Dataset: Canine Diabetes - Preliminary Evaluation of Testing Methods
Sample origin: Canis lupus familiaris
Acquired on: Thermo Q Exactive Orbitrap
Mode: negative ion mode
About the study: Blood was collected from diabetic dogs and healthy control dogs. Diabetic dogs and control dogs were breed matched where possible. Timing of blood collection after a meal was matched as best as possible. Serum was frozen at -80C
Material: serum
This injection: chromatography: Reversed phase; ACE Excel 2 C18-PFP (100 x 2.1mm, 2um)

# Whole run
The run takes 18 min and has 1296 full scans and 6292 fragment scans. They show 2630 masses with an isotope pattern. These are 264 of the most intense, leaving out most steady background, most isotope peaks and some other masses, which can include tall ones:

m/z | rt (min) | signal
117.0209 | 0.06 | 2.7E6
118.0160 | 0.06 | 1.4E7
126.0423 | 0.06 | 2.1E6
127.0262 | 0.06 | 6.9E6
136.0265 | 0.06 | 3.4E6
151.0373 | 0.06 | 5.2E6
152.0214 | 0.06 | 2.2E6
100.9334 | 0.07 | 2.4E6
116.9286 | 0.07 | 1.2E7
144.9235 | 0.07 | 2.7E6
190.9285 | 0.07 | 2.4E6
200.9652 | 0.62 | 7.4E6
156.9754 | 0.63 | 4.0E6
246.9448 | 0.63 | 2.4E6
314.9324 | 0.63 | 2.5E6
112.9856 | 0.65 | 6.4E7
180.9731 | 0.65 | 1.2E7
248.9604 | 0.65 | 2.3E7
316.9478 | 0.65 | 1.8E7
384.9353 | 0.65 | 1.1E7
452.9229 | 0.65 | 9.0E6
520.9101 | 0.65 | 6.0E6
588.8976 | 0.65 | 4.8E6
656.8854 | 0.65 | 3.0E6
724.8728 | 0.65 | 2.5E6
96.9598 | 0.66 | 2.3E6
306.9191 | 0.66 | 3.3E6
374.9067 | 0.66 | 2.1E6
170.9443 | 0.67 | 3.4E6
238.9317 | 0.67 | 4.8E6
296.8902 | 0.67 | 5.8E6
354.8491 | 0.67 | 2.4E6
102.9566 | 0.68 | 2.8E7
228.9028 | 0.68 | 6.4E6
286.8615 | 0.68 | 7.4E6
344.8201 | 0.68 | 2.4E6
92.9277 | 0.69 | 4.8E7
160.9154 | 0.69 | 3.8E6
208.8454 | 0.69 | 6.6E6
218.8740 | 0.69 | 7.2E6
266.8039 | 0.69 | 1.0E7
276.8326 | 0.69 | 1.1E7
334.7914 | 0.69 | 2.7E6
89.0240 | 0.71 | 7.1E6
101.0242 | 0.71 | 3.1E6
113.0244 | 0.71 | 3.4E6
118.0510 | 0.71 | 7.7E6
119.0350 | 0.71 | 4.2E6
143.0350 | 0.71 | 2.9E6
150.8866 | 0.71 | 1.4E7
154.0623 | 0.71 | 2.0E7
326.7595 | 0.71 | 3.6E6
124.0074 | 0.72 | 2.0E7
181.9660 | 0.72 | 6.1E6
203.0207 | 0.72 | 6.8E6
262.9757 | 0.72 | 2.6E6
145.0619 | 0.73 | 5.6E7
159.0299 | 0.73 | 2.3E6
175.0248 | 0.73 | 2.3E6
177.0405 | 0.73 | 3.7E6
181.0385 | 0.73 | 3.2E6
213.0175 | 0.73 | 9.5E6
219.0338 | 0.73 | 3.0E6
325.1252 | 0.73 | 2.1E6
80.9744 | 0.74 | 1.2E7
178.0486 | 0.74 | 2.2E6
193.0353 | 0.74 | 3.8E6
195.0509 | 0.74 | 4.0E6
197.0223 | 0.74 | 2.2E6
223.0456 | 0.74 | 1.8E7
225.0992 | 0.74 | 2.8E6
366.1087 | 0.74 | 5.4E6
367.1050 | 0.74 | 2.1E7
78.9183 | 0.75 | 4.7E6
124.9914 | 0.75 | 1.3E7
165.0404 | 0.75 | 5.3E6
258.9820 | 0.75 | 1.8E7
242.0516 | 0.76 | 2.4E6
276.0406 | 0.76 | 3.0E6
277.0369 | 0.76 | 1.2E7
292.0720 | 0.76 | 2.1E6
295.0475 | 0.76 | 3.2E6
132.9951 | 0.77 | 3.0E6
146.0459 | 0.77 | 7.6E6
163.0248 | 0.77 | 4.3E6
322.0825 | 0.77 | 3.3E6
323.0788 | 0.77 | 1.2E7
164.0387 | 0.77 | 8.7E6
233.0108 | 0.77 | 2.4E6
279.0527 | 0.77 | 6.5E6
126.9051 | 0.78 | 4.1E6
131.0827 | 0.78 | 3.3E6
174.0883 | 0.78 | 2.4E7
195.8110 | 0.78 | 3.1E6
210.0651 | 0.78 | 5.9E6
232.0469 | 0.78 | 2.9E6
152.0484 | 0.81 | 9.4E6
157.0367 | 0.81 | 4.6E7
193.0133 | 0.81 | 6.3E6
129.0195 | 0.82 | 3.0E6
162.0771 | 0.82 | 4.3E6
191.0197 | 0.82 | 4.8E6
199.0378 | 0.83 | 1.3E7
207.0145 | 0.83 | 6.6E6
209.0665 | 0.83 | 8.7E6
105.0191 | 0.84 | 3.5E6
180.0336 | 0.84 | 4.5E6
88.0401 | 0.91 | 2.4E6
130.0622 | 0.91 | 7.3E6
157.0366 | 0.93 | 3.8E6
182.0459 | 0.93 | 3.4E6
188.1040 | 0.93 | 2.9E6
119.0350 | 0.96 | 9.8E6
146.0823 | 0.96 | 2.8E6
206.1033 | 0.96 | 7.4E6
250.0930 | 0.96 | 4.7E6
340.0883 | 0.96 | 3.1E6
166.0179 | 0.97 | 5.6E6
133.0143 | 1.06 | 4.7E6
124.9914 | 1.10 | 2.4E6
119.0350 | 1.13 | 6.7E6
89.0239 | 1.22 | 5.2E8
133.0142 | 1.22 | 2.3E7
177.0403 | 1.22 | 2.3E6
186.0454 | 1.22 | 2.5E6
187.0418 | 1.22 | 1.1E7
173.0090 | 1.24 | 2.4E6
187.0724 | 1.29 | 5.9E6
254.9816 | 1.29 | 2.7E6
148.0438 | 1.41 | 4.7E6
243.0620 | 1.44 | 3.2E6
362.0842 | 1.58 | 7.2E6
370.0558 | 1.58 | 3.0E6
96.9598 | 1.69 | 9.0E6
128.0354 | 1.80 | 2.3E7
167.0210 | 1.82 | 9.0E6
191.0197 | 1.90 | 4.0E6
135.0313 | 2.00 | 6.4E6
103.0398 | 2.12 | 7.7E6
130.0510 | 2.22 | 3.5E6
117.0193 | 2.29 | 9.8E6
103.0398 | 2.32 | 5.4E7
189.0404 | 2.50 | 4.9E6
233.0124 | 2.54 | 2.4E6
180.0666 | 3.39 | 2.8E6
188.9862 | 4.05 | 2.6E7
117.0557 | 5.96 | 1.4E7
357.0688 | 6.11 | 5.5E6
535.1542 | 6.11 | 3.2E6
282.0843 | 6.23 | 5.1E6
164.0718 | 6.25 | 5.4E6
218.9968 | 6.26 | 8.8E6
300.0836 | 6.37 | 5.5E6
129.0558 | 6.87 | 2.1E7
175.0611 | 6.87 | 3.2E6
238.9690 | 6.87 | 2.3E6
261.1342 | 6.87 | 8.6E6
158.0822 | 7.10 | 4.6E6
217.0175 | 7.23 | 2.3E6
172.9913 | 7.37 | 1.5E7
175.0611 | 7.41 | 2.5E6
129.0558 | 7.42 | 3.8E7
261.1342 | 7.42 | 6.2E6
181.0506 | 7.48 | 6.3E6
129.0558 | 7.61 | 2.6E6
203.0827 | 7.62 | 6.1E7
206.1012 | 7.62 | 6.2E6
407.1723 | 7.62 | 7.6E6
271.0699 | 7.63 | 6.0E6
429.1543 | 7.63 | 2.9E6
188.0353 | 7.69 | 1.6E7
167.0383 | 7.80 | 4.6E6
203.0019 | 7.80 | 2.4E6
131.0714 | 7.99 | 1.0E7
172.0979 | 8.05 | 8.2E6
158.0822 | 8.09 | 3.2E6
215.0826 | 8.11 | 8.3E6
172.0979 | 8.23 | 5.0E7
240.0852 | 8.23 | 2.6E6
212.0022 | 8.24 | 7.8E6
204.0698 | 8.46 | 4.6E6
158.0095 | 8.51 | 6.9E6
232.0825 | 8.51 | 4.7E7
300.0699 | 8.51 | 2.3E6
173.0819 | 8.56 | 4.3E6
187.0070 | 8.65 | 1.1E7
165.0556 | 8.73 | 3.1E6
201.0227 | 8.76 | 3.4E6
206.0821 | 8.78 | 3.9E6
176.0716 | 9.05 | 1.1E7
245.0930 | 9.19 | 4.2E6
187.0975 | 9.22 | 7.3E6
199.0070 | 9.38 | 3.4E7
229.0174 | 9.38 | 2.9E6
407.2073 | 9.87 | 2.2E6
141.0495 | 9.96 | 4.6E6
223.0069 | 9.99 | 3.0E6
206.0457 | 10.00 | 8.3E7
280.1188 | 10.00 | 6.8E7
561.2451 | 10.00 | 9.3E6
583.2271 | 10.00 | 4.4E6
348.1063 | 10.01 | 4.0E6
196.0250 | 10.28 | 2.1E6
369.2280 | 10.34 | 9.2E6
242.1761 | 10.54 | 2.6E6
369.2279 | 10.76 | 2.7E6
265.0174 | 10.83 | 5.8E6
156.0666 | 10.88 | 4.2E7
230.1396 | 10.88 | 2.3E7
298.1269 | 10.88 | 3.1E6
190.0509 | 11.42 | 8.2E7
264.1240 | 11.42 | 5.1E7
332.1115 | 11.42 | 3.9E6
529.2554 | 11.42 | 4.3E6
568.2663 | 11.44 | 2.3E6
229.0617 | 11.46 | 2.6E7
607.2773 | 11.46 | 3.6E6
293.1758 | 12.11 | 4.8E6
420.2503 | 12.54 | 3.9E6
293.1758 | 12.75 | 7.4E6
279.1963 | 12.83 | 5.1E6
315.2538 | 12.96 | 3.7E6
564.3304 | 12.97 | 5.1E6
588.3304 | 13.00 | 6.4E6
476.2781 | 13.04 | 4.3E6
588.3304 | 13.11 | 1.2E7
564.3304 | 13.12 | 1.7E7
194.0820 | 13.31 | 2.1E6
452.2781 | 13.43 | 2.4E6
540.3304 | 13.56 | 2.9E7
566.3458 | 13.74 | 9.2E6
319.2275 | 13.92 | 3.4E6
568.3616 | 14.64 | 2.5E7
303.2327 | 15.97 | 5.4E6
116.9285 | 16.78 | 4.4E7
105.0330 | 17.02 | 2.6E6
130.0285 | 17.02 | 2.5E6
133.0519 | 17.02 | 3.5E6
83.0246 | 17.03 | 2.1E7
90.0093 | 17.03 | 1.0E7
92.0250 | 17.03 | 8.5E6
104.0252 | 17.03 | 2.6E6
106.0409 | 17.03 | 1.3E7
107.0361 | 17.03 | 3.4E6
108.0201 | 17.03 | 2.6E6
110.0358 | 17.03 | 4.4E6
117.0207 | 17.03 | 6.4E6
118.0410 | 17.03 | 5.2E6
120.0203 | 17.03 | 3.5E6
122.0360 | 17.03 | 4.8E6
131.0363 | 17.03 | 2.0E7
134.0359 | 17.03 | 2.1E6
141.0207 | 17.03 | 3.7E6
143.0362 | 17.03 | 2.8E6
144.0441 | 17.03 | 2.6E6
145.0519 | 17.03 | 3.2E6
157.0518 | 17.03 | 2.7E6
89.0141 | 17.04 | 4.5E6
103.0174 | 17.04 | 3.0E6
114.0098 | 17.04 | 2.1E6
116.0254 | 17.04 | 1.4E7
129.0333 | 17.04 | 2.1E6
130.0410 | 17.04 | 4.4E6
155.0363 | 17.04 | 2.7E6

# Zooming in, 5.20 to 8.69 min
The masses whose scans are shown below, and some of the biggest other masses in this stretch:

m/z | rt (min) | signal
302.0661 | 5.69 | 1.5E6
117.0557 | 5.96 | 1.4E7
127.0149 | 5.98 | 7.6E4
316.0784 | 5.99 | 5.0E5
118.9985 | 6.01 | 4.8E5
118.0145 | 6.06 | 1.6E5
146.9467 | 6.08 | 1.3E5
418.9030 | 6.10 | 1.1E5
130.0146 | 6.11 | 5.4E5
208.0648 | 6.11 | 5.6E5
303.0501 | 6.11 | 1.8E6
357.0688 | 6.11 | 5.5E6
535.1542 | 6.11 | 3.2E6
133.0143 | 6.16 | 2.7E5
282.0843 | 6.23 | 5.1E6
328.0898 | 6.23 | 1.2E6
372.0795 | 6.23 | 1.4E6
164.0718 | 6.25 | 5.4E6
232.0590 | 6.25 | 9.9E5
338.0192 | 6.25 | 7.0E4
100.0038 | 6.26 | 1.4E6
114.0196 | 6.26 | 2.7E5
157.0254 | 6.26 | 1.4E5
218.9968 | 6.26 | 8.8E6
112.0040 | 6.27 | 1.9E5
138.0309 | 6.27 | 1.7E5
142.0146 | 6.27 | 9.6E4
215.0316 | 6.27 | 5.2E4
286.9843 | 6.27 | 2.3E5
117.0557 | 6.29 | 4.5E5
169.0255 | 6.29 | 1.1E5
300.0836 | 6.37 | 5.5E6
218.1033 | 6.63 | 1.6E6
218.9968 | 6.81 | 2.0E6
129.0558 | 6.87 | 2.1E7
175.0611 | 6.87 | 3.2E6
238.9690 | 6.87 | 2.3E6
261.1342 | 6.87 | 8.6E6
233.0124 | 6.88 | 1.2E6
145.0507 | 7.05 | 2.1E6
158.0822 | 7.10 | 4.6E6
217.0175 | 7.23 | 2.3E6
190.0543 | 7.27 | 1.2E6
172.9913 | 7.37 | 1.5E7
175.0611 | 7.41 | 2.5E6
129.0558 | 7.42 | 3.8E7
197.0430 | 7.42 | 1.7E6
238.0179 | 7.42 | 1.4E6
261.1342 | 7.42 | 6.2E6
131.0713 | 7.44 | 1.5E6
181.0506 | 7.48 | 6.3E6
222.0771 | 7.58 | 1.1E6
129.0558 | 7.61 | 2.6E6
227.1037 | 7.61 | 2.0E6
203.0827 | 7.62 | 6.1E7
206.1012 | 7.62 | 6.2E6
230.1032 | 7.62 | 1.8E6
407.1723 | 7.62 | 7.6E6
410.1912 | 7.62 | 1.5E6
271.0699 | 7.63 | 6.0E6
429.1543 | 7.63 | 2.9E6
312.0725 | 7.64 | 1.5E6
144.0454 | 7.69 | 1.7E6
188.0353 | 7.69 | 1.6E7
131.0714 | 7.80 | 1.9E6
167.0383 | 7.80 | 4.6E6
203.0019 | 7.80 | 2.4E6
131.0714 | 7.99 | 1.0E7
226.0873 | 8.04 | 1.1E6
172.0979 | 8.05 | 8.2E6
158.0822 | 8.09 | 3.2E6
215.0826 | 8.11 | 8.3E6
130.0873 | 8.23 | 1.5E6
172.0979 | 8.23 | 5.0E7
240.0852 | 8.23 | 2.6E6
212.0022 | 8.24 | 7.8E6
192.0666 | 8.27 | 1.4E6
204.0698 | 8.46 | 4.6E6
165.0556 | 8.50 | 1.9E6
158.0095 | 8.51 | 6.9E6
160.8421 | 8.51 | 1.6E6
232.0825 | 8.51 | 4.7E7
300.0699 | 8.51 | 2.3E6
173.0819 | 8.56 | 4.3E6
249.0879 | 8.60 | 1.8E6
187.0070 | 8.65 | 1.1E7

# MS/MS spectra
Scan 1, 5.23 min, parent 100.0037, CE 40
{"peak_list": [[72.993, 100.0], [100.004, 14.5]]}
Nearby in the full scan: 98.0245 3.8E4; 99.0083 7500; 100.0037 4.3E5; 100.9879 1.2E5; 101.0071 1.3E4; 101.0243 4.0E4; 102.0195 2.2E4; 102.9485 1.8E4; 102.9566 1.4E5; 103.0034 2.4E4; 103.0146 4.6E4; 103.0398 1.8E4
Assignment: Likely formula C3H3NO3 ([M-H]-, ion C3H2NO3-). This scan alone may not settle the call. Estimated probability 0.72.
Structure candidates for C3H3NO3 [M-H]-, most likely first:
- 4-hydroxy-2H-1,2-oxazol-5-one, O=c1o[nH]cc1O 8%
- 2-cyano-2-hydroxyacetic acid, N#CC(O)C(=O)O (in silico) 5%
- 1,3-oxazole-4,5-diol, Oc1ncoc1O 3%
- not listed 84%
Annotated peaks:
- 72.993 C2HO3- loss of HCN
- 100.004 C3H2NO3- (precursor)

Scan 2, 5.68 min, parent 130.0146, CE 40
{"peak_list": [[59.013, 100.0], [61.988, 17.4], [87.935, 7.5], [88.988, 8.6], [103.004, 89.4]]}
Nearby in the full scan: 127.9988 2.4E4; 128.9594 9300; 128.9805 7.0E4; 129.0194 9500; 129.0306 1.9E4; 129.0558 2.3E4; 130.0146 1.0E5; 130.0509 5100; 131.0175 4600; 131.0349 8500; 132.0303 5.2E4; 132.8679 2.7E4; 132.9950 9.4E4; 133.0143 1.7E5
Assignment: The ion is C4H4NO4-. Estimated probability 0.98.
Annotated peaks:
- 59.013 C2H3O2- loss of C2HNO2
- 88.988 C2HO4- loss of C2H3N
- 103.004 C3H3O4- loss of HCN

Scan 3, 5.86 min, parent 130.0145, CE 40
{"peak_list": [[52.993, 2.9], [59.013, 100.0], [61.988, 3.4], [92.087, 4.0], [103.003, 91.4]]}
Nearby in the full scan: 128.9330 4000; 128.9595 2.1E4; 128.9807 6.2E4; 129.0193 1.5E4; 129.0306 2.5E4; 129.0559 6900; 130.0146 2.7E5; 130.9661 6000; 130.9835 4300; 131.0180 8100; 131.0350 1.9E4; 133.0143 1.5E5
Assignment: The ion is C4H4NO4-. Estimated probability 0.98.
Annotated peaks:
- 59.013 C2H3O2- loss of C2HNO2
- 103.003 C3H3O4- loss of HCN

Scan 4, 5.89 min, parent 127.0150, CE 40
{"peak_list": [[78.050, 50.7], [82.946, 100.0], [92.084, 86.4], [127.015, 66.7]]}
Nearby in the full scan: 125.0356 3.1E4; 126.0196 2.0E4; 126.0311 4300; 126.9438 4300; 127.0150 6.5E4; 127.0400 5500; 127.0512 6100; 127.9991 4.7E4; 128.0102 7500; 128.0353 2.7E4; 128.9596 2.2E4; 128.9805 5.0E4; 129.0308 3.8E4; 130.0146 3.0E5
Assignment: Ion formula probably C4H3N2O3-.

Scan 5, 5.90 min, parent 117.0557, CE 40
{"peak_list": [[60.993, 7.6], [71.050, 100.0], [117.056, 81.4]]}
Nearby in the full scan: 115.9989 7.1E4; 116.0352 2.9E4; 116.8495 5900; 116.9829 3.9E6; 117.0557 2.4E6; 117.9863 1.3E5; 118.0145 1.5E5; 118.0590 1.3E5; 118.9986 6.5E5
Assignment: The ion is C5H9O3-. Estimated probability 1.00.
Annotated peaks:
- 60.993 CHO3- loss of C4H8
- 71.050 C4H7O- loss of CH2O2
- 117.056 C5H9O3- (precursor)

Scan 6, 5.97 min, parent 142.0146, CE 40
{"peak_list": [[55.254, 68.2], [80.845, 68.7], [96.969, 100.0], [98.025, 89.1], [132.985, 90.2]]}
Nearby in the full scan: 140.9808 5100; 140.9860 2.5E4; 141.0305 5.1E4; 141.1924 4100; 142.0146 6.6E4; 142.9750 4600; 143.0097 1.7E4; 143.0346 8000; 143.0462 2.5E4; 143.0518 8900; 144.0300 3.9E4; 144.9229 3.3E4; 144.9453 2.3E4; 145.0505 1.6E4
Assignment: Ion formula probably C5H4NO4-. Much of the strong signal is not assigned to this ion.

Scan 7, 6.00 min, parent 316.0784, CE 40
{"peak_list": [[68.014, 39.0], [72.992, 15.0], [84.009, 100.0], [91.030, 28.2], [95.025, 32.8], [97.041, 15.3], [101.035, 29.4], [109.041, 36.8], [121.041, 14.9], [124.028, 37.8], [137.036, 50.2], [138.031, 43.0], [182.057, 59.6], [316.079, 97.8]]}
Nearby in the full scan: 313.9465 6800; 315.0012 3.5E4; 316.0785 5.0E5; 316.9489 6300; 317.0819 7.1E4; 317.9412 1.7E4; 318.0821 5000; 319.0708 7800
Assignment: Ion formula probably C11H14N3O8-. Estimated probability 0.51.
Annotated peaks:
- 68.014 C3H2NO-
- 72.992 C2HO3-
- 84.009 C3H2NO2-
- 91.030 C5H3N2-
- 95.025 C4H3N2O-
- 97.041 C4H5N2O-
- 101.035 C3H5N2O2-
- 109.041 C5H5N2O-
- 121.041 C6H5N2O- loss of C5H9NO7
- 124.028 C5H4N2O2-•
- 137.036 C6H5N2O2- loss of C5H9NO6
- 138.031 C5H4N3O2- loss of C6H10O6
- 182.057 C7H8N3O3- loss of C4H6O5
- 316.079 C11H14N3O8- (precursor)

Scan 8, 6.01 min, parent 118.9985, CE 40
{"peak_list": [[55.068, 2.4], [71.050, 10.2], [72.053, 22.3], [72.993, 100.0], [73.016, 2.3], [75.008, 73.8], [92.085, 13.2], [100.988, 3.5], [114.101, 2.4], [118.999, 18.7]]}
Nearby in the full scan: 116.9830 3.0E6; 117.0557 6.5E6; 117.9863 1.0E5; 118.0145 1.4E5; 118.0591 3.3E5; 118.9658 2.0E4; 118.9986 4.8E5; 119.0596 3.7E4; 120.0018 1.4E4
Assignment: The ion is C3H3O5-. Estimated probability 1.00.
Annotated peaks:
- 72.993 C2HO3- loss of CH2O2
- 75.008 C2H3O3- loss of CO2
- 118.999 C3H3O5- (precursor)

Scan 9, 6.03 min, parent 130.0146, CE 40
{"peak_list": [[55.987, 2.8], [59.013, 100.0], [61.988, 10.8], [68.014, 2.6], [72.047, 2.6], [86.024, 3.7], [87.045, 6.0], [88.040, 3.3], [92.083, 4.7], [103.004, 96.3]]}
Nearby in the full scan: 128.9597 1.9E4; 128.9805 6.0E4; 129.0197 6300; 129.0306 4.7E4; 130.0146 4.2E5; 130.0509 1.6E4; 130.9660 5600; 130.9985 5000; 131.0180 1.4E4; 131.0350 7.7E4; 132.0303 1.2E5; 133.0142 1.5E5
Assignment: The ion is C4H4NO4-. Estimated probability 0.98.
Annotated peaks:
- 59.013 C2H3O2- loss of C2HNO2
- 103.004 C3H3O4- loss of HCN

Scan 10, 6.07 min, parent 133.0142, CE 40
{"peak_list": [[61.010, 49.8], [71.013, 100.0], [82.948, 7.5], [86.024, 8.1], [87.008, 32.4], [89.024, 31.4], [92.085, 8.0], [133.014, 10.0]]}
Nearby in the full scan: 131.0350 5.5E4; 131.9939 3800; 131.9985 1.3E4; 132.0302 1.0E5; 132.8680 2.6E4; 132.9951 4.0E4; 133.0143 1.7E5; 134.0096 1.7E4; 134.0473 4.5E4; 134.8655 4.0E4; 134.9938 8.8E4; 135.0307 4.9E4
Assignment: The ion is C4H5O5-. Estimated probability 1.00.
Annotated peaks:
- 71.013 C3H3O2- loss of CH2O3
- 87.008 C3H3O3- loss of CH2O2
- 89.024 C3H5O3- loss of CO2
- 133.014 C4H5O5- (precursor)

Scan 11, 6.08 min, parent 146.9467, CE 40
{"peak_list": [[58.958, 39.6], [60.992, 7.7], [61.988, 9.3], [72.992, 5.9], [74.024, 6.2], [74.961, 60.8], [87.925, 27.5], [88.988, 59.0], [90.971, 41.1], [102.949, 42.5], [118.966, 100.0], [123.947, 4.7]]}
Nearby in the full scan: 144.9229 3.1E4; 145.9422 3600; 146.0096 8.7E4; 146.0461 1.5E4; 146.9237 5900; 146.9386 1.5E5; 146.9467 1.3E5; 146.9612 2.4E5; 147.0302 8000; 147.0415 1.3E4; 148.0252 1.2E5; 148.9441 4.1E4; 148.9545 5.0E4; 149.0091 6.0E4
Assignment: Likely inorganic or metal-containing ion. Estimated probability 0.80. The spectrum may be mixed.

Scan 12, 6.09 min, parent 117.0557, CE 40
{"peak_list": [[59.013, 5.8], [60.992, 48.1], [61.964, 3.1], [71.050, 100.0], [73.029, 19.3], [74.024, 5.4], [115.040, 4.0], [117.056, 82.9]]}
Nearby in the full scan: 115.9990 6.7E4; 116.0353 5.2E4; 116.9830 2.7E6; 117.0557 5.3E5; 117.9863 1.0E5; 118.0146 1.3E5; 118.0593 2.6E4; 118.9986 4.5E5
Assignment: The ion is C5H9O3-. Estimated probability 1.00.
Annotated peaks:
- 59.013 C2H3O2- loss of C3H6O
- 60.992 CHO3- loss of C4H8
- 71.050 C4H7O- loss of CH2O2
- 73.029 C3H5O2- loss of C2H4O
- 117.056 C5H9O3- (precursor)

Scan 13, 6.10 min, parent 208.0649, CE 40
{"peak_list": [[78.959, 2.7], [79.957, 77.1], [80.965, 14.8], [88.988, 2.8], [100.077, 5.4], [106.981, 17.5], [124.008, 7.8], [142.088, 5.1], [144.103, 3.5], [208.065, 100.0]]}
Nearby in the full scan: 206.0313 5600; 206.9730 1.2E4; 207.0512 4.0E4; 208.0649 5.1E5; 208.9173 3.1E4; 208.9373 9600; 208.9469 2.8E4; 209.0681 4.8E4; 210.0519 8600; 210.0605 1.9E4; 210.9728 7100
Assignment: Likely formula C7H15NO4S ([M-H]-, ion C7H14NO4S-). Estimated probability 0.98.
Annotated peaks:
- 80.965 HO3S- loss of C7H13NO
- 100.077 C5H10NO- loss of C2H4O3S
- 106.981 C2H3O3S- loss of C5H11NO
- 124.008 C2H6NO3S- loss of C5H8O
- 142.088 C7H12NO2- loss of H2O2S
- 144.103 C7H14NO2- loss of O2S
- 208.065 C7H14NO4S- (precursor)

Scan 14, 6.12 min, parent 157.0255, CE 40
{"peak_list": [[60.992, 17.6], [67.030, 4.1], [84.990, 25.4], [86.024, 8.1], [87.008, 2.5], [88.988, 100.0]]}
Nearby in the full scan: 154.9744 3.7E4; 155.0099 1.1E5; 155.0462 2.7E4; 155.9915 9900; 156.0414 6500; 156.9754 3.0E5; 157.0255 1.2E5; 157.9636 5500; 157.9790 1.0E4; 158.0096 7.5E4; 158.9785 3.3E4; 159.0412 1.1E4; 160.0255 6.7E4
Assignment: Ion formula probably C5H5N2O4-. Estimated probability 0.70. The spectrum may be mixed.
Annotated peaks:
- 60.992 CHO3- loss of C4H4N2O
- 67.030 C3H3N2- loss of C2H2O4
- 86.024 C3H4NO2- loss of C2HNO2
- 88.988 C2HO4- loss of C3H4N2

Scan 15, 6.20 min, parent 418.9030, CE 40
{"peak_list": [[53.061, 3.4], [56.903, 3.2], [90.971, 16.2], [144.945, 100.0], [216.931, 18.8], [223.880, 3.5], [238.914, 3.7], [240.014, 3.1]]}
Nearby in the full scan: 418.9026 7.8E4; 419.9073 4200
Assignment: Likely inorganic or metal-containing ion. Estimated probability 0.80.

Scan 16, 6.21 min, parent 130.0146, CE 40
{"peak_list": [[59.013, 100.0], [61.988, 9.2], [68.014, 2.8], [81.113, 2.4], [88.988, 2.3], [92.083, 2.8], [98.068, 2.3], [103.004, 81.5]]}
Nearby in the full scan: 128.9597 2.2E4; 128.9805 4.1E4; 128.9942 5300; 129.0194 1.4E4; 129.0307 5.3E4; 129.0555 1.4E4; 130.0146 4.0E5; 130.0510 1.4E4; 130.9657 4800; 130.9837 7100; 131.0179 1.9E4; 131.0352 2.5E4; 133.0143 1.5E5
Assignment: The ion is C4H4NO4-. Estimated probability 0.98.
Annotated peaks:
- 59.013 C2H3O2- loss of C2HNO2
- 103.004 C3H3O4- loss of HCN

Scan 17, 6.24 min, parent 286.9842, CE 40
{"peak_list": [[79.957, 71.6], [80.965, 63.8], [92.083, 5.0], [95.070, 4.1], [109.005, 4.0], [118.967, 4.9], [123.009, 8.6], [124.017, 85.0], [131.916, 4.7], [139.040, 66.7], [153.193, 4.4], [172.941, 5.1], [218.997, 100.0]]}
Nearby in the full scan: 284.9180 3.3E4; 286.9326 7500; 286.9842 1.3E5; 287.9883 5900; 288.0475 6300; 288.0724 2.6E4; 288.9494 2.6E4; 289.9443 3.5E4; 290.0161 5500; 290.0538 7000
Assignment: The ion is C8H8NaO8S-. Estimated probability 0.94. Class: Organic sulfuric acids and derivatives. This ion alone may not settle the call.
Annotated peaks:
- 80.965 HO3S-
- 124.017 C6H4O3-•
- 139.040 C7H7O3- loss of CHNaO5S
- 218.997 C7H7O6S- loss of CHNaO2

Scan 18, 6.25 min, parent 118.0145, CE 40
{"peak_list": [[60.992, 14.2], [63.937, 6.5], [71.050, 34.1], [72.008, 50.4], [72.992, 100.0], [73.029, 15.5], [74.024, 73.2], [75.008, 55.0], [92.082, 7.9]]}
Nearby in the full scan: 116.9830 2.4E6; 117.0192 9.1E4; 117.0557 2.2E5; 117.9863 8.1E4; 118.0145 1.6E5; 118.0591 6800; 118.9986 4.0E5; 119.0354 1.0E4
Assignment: The ion is C3H4NO4-. Estimated probability 1.00.
Annotated peaks:
- 60.992 CHO3- loss of C2H3NO
- 72.008 C2H2NO2- loss of CH2O2
- 72.992 C2HO3- loss of CH3NO
- 74.024 C2H4NO2- loss of CO2
- 75.008 C2H3O3- loss of HNCO

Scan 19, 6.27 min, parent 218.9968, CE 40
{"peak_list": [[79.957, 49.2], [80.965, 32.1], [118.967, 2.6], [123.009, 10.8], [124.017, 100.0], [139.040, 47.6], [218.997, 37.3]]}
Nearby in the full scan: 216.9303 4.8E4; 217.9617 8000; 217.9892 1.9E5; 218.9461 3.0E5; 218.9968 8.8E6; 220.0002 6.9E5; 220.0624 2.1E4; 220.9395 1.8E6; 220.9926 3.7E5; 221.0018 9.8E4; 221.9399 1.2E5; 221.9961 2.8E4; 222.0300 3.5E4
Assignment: The ion is C7H7O6S-. Estimated probability 1.00.
Annotated peaks:
- 80.965 HO3S- loss of C7H6O3
- 124.017 C6H4O3-•
- 139.040 C7H7O3- loss of SO3
- 218.997 C7H7O6S- (precursor)

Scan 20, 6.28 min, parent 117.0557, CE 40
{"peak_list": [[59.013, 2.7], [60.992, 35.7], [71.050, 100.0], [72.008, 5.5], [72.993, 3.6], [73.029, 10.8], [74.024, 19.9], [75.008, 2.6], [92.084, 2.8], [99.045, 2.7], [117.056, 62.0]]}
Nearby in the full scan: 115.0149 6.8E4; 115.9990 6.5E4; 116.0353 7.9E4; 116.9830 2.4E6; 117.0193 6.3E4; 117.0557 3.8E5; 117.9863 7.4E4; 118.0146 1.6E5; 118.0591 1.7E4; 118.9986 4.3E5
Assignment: The ion is C5H9O3-. Estimated probability 1.00. Class: Fatty Acyls.
Annotated peaks:
- 60.992 CHO3- loss of C4H8
- 71.050 C4H7O- loss of CH2O2
- 73.029 C3H5O2- loss of C2H4O
- 117.056 C5H9O3- (precursor)

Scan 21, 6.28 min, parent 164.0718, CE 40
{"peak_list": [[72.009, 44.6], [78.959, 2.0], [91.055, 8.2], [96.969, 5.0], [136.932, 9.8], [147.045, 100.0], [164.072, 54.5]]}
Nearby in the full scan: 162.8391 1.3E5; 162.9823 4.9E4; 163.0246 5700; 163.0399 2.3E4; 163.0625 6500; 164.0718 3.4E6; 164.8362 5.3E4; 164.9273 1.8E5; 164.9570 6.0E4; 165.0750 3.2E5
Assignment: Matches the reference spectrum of Phenylalanine. Formula C9H11NO2, ion [M-H]-, structure NC(Cc1ccccc1)C(=O)O.
Annotated peaks:
- 72.009 C2H2NO2- loss of C7H8
- 91.055 C7H7- loss of C2H3NO2
- 147.045 C9H7O2- loss of NH3
- 164.072 C9H10NO2- (precursor)

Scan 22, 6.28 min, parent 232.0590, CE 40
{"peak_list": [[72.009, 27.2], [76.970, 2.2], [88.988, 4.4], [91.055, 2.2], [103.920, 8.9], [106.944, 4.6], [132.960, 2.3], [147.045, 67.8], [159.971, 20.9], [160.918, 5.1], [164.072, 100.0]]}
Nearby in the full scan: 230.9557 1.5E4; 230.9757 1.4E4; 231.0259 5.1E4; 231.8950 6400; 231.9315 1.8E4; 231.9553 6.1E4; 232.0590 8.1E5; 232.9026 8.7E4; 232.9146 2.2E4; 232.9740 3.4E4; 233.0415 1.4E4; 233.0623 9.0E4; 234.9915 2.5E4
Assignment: Comes out with scan 21, and together they fit one molecule, C9H11NO2, as [M-H]- there and [M-H+HCOONa]- here. Phenylalanine, NC(Cc1ccccc1)C(=O)O; C9H11NO2, [M-H+HCOONa]-. No standard was run. Estimated probability 0.90. Class: Carboxylic acids and derivatives. This ion alone may not settle the call.
Annotated peaks:
- 72.009 C2H2NO2- loss of C8H9NaO2
- 88.988 C2HO4- loss of C8H10NNa
- 147.045 C9H7O2- loss of CH4NNaO2
- 164.072 C9H10NO2- loss of CHNaO2

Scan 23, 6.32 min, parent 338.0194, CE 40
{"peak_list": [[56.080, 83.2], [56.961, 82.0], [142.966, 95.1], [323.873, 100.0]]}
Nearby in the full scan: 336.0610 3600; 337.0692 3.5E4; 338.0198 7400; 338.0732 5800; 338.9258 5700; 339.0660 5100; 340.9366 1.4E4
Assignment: Likely inorganic or metal-containing ion. Estimated probability 0.65.

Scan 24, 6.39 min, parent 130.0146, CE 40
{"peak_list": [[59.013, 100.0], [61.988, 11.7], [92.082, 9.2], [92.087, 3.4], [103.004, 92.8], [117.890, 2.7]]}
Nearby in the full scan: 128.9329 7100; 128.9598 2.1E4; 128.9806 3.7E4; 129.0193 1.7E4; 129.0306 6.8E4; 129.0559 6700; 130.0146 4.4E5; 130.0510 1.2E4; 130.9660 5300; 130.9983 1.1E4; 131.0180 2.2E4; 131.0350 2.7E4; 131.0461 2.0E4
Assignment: The ion is C4H4NO4-. Estimated probability 0.98.
Annotated peaks:
- 59.013 C2H3O2- loss of C2HNO2
- 103.004 C3H3O4- loss of HCN

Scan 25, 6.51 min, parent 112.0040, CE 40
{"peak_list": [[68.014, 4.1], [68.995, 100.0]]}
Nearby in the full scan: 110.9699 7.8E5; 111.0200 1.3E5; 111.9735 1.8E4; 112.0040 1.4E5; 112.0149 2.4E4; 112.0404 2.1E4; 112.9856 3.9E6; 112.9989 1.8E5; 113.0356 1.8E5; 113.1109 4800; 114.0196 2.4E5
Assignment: The ion is C4H2NO3-. This scan alone may not settle the call. Much of the strong signal is not assigned to this ion.

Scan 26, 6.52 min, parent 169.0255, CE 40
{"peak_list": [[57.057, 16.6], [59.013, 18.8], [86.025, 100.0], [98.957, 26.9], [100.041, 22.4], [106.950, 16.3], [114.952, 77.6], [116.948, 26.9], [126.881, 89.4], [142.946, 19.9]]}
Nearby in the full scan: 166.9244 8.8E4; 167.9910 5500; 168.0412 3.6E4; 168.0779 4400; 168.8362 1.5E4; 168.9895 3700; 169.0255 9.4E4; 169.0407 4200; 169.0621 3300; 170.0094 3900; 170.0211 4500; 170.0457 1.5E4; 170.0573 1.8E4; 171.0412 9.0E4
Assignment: Ion formula probably C6H5N2O4-. This scan alone may not settle the call. Much of the strong signal is not assigned to this ion.

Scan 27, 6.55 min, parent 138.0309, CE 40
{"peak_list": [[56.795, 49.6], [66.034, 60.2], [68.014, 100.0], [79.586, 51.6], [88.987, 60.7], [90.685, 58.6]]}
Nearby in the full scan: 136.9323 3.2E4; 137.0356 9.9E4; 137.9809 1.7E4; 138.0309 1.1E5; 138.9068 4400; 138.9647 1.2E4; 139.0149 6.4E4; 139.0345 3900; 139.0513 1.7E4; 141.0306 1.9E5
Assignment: Ion formula probably C5H4N3O2-. Much of the strong signal is not assigned to this ion.

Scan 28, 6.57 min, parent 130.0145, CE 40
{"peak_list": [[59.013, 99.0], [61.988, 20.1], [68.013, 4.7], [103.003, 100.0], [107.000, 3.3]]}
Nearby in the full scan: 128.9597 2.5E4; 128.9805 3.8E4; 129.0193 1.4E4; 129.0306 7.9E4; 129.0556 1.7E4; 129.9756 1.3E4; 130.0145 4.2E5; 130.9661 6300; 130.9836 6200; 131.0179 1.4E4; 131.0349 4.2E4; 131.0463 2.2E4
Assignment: The ion is C4H4NO4-. Estimated probability 0.98.
Annotated peaks:
- 59.013 C2H3O2- loss of C2HNO2
- 68.013 C3H2NO- loss of CH2O3
- 103.003 C3H3O4- loss of HCN

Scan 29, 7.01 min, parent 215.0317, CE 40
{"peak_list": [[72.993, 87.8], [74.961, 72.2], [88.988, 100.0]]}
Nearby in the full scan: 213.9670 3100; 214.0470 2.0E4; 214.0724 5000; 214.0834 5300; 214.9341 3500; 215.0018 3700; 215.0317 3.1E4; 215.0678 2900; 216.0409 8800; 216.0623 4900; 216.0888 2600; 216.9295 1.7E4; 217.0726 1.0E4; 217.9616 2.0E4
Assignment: Likely inorganic or metal-containing ion. Estimated probability 0.80.

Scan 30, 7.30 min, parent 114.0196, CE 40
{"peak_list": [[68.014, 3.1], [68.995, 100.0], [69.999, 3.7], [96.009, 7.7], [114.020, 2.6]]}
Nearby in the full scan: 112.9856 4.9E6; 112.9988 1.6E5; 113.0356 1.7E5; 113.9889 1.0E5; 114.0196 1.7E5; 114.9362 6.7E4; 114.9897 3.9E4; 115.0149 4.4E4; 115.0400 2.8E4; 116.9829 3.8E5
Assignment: Likely formula C4H5NO3 ([M-H]-, ion C4H4NO3-). Much of the strong signal is not assigned to this ion.

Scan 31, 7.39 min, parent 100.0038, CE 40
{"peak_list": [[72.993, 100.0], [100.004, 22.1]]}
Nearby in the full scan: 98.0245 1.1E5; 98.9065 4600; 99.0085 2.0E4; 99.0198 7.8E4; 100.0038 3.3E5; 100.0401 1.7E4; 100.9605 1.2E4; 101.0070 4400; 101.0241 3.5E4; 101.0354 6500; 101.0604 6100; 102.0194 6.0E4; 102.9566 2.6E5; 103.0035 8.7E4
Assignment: Likely formula C3H3NO3 ([M-H]-, ion C3H2NO3-). This scan alone may not settle the call. Estimated probability 0.72.
Structure candidates for C3H3NO3 [M-H]-, most likely first:
- 4-hydroxy-2H-1,2-oxazol-5-one, O=c1o[nH]cc1O 8%
- 2-cyano-2-hydroxyacetic acid, N#CC(O)C(=O)O (in silico) 5%
- 1,3-oxazole-4,5-diol, Oc1ncoc1O 3%
- not listed 84%
Annotated peaks:
- 72.993 C2HO3- loss of HCN
- 100.004 C3H2NO3- (precursor)

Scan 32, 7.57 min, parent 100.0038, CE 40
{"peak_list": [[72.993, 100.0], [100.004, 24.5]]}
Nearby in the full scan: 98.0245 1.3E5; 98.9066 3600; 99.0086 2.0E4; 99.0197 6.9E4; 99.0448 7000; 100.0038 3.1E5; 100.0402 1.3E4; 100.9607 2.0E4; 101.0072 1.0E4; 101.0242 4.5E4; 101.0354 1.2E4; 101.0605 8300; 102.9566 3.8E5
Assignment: Likely formula C3H3NO3 ([M-H]-, ion C3H2NO3-). This scan alone may not settle the call. Estimated probability 0.72.
Structure candidates for C3H3NO3 [M-H]-, most likely first:
- 4-hydroxy-2H-1,2-oxazol-5-one, O=c1o[nH]cc1O 8%
- 2-cyano-2-hydroxyacetic acid, N#CC(O)C(=O)O (in silico) 5%
- 1,3-oxazole-4,5-diol, Oc1ncoc1O 3%
- not listed 84%
Annotated peaks:
- 72.993 C2HO3- loss of HCN
- 100.004 C3H2NO3- (precursor)

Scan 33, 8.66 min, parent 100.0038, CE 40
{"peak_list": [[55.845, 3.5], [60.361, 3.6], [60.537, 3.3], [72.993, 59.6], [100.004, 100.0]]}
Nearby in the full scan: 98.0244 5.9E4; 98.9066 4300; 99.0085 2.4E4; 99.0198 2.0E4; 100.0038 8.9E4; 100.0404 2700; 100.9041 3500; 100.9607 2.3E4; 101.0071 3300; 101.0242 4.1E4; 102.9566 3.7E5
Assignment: Likely formula C3H3NO3 ([M-H]-, ion C3H2NO3-). This scan alone may not settle the call. Estimated probability 0.72.
Structure candidates for C3H3NO3 [M-H]-, most likely first:
- 4-hydroxy-2H-1,2-oxazol-5-one, O=c1o[nH]cc1O 8%
- 2-cyano-2-hydroxyacetic acid, N#CC(O)C(=O)O (in silico) 5%
- 1,3-oxazole-4,5-diol, Oc1ncoc1O 3%
- not listed 84%
Annotated peaks:
- 72.993 C2HO3- loss of HCN
- 100.004 C3H2NO3- (precursor)

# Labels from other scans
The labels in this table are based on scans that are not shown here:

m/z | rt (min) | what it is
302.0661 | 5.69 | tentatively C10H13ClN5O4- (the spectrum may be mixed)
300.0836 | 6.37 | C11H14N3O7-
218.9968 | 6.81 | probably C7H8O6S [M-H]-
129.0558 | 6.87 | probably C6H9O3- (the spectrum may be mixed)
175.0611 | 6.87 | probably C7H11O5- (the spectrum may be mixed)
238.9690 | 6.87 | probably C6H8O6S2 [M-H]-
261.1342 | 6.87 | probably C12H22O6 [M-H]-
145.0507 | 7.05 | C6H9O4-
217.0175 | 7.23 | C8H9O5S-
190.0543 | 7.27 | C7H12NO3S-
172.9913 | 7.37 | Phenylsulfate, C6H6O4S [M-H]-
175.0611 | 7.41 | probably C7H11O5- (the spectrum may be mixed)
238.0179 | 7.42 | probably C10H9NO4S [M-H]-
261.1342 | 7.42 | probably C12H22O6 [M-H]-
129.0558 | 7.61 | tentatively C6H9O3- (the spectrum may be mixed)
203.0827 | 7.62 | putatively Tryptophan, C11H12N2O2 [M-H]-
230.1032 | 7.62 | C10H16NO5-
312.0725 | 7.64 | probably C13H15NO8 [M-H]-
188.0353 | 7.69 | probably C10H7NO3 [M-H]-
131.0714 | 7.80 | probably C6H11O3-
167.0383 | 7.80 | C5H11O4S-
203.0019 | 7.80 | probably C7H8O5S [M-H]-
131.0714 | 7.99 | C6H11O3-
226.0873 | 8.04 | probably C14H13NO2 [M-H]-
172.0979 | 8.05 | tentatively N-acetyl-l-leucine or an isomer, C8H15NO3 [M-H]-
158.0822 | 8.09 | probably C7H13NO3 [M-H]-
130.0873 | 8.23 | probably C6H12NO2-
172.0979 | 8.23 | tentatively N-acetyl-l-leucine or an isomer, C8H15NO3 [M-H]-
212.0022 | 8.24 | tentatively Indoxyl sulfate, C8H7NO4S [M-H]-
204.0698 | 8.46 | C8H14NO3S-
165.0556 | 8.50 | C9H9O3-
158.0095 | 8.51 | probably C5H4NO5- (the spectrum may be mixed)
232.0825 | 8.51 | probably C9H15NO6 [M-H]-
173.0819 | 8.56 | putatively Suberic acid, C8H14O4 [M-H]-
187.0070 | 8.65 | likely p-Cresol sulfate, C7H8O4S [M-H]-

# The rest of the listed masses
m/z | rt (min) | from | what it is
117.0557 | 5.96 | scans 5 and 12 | C5H9O3-
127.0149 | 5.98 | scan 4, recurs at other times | tentatively C4H3N2O3- (perhaps background, or a peak's tail)
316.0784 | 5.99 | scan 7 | tentatively C11H14N3O8-
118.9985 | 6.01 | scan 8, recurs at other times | C3H3O5- (perhaps background, or a peak's tail)
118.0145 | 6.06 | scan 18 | C3H4NO4-
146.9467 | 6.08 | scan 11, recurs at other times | probably an inorganic or metal-containing ion (perhaps background, or a peak's tail)
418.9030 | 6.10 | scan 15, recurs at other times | probably an inorganic or metal-containing ion (perhaps background, or a peak's tail)
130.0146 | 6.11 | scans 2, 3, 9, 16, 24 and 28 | C4H4NO4-
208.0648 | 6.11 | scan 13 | probably C7H15NO4S [M-H]-
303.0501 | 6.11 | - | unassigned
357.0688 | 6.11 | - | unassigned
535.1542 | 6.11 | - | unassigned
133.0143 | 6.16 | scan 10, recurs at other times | C4H5O5- (perhaps background, or a peak's tail)
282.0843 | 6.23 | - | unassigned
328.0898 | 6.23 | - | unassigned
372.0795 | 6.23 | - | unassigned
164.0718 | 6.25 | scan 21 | putatively Phenylalanine, C9H11NO2 [M-H]-
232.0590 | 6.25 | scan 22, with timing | probably [M-H+HCOONa]- of the molecule that gives 164.0718 (putatively Phenylalanine)
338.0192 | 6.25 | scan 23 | probably an inorganic or metal-containing ion
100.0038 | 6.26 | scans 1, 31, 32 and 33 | probably C3H3NO3 [M-H]-
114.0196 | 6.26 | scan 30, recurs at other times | probably C4H5NO3 [M-H]- (the spectrum may be mixed) (perhaps background, or a peak's tail)
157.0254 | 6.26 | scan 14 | tentatively C5H5N2O4- (the spectrum may be mixed)
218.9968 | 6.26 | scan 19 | C7H7O6S-
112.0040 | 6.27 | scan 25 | probably C4H2NO3- (the spectrum may be mixed)
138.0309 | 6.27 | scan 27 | tentatively C5H4N3O2- (the spectrum may be mixed)
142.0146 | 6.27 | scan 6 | tentatively C5H4NO4- (the spectrum may be mixed)
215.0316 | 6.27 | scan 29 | probably an inorganic or metal-containing ion
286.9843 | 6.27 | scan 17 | probably C8H8NaO8S-
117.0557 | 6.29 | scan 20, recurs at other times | C5H9O3- (perhaps background, or a peak's tail)
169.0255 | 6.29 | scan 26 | tentatively C6H5N2O4- (the spectrum may be mixed)
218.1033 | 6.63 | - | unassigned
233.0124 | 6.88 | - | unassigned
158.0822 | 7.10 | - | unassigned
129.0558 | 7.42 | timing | probably [M-H]- of the molecule that gives 175.0611 (C6H10O3)
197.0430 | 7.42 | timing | probably [M-H+HCOONa]- of the molecule that gives 175.0611 (C6H10O3)
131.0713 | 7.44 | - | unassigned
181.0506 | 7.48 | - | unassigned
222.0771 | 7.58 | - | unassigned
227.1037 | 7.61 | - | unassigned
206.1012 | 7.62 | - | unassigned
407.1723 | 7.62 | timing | probably [2M-H]- of the molecule that gives 203.0827 (putatively Tryptophan)
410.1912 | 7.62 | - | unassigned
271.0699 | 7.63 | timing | probably [M-H+HCOONa]- of the molecule that gives 203.0827 (putatively Tryptophan)
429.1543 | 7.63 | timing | probably [2M+Na-2H]- of the molecule that gives 203.0827 (putatively Tryptophan)
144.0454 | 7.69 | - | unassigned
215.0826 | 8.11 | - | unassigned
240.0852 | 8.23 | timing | probably [M-H+HCOONa]- of the molecule that gives 172.0979 (tentatively N-acetyl-l-leucine or an isomer)
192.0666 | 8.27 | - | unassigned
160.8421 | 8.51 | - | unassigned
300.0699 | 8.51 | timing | probably [M-H+HCOONa]- of the molecule that gives 232.0825 (C9H15NO6)
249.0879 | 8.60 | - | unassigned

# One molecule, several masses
- At 6.25 min, 2 masses probably come from one molecule, putatively Phenylalanine (C9H11NO2): 164.0718 [M-H]- and 232.0590 [M-H+HCOONa]-.
- At 7.41 min, 3 masses probably come from one molecule, C6H10O3: 175.0611 [M+HCOO]-, 129.0558 [M-H]- and 197.0430 [M-H+HCOONa]-.
- At 7.62 min, 4 masses probably come from one molecule, putatively Tryptophan (C11H12N2O2): 203.0827 [M-H]-, 271.0699 [M-H+HCOONa]-, 407.1723 [2M-H]- and 429.1543 [2M+Na-2H]-.
- At 8.23 min, 2 masses probably come from one molecule, tentatively N-acetyl-l-leucine or an isomer (C8H15NO3): 172.0979 [M-H]- and 240.0852 [M-H+HCOONa]-.
- At 8.51 min, 2 masses probably come from one molecule, C9H15NO6: 232.0825 [M-H]- and 300.0699 [M-H+HCOONa]-.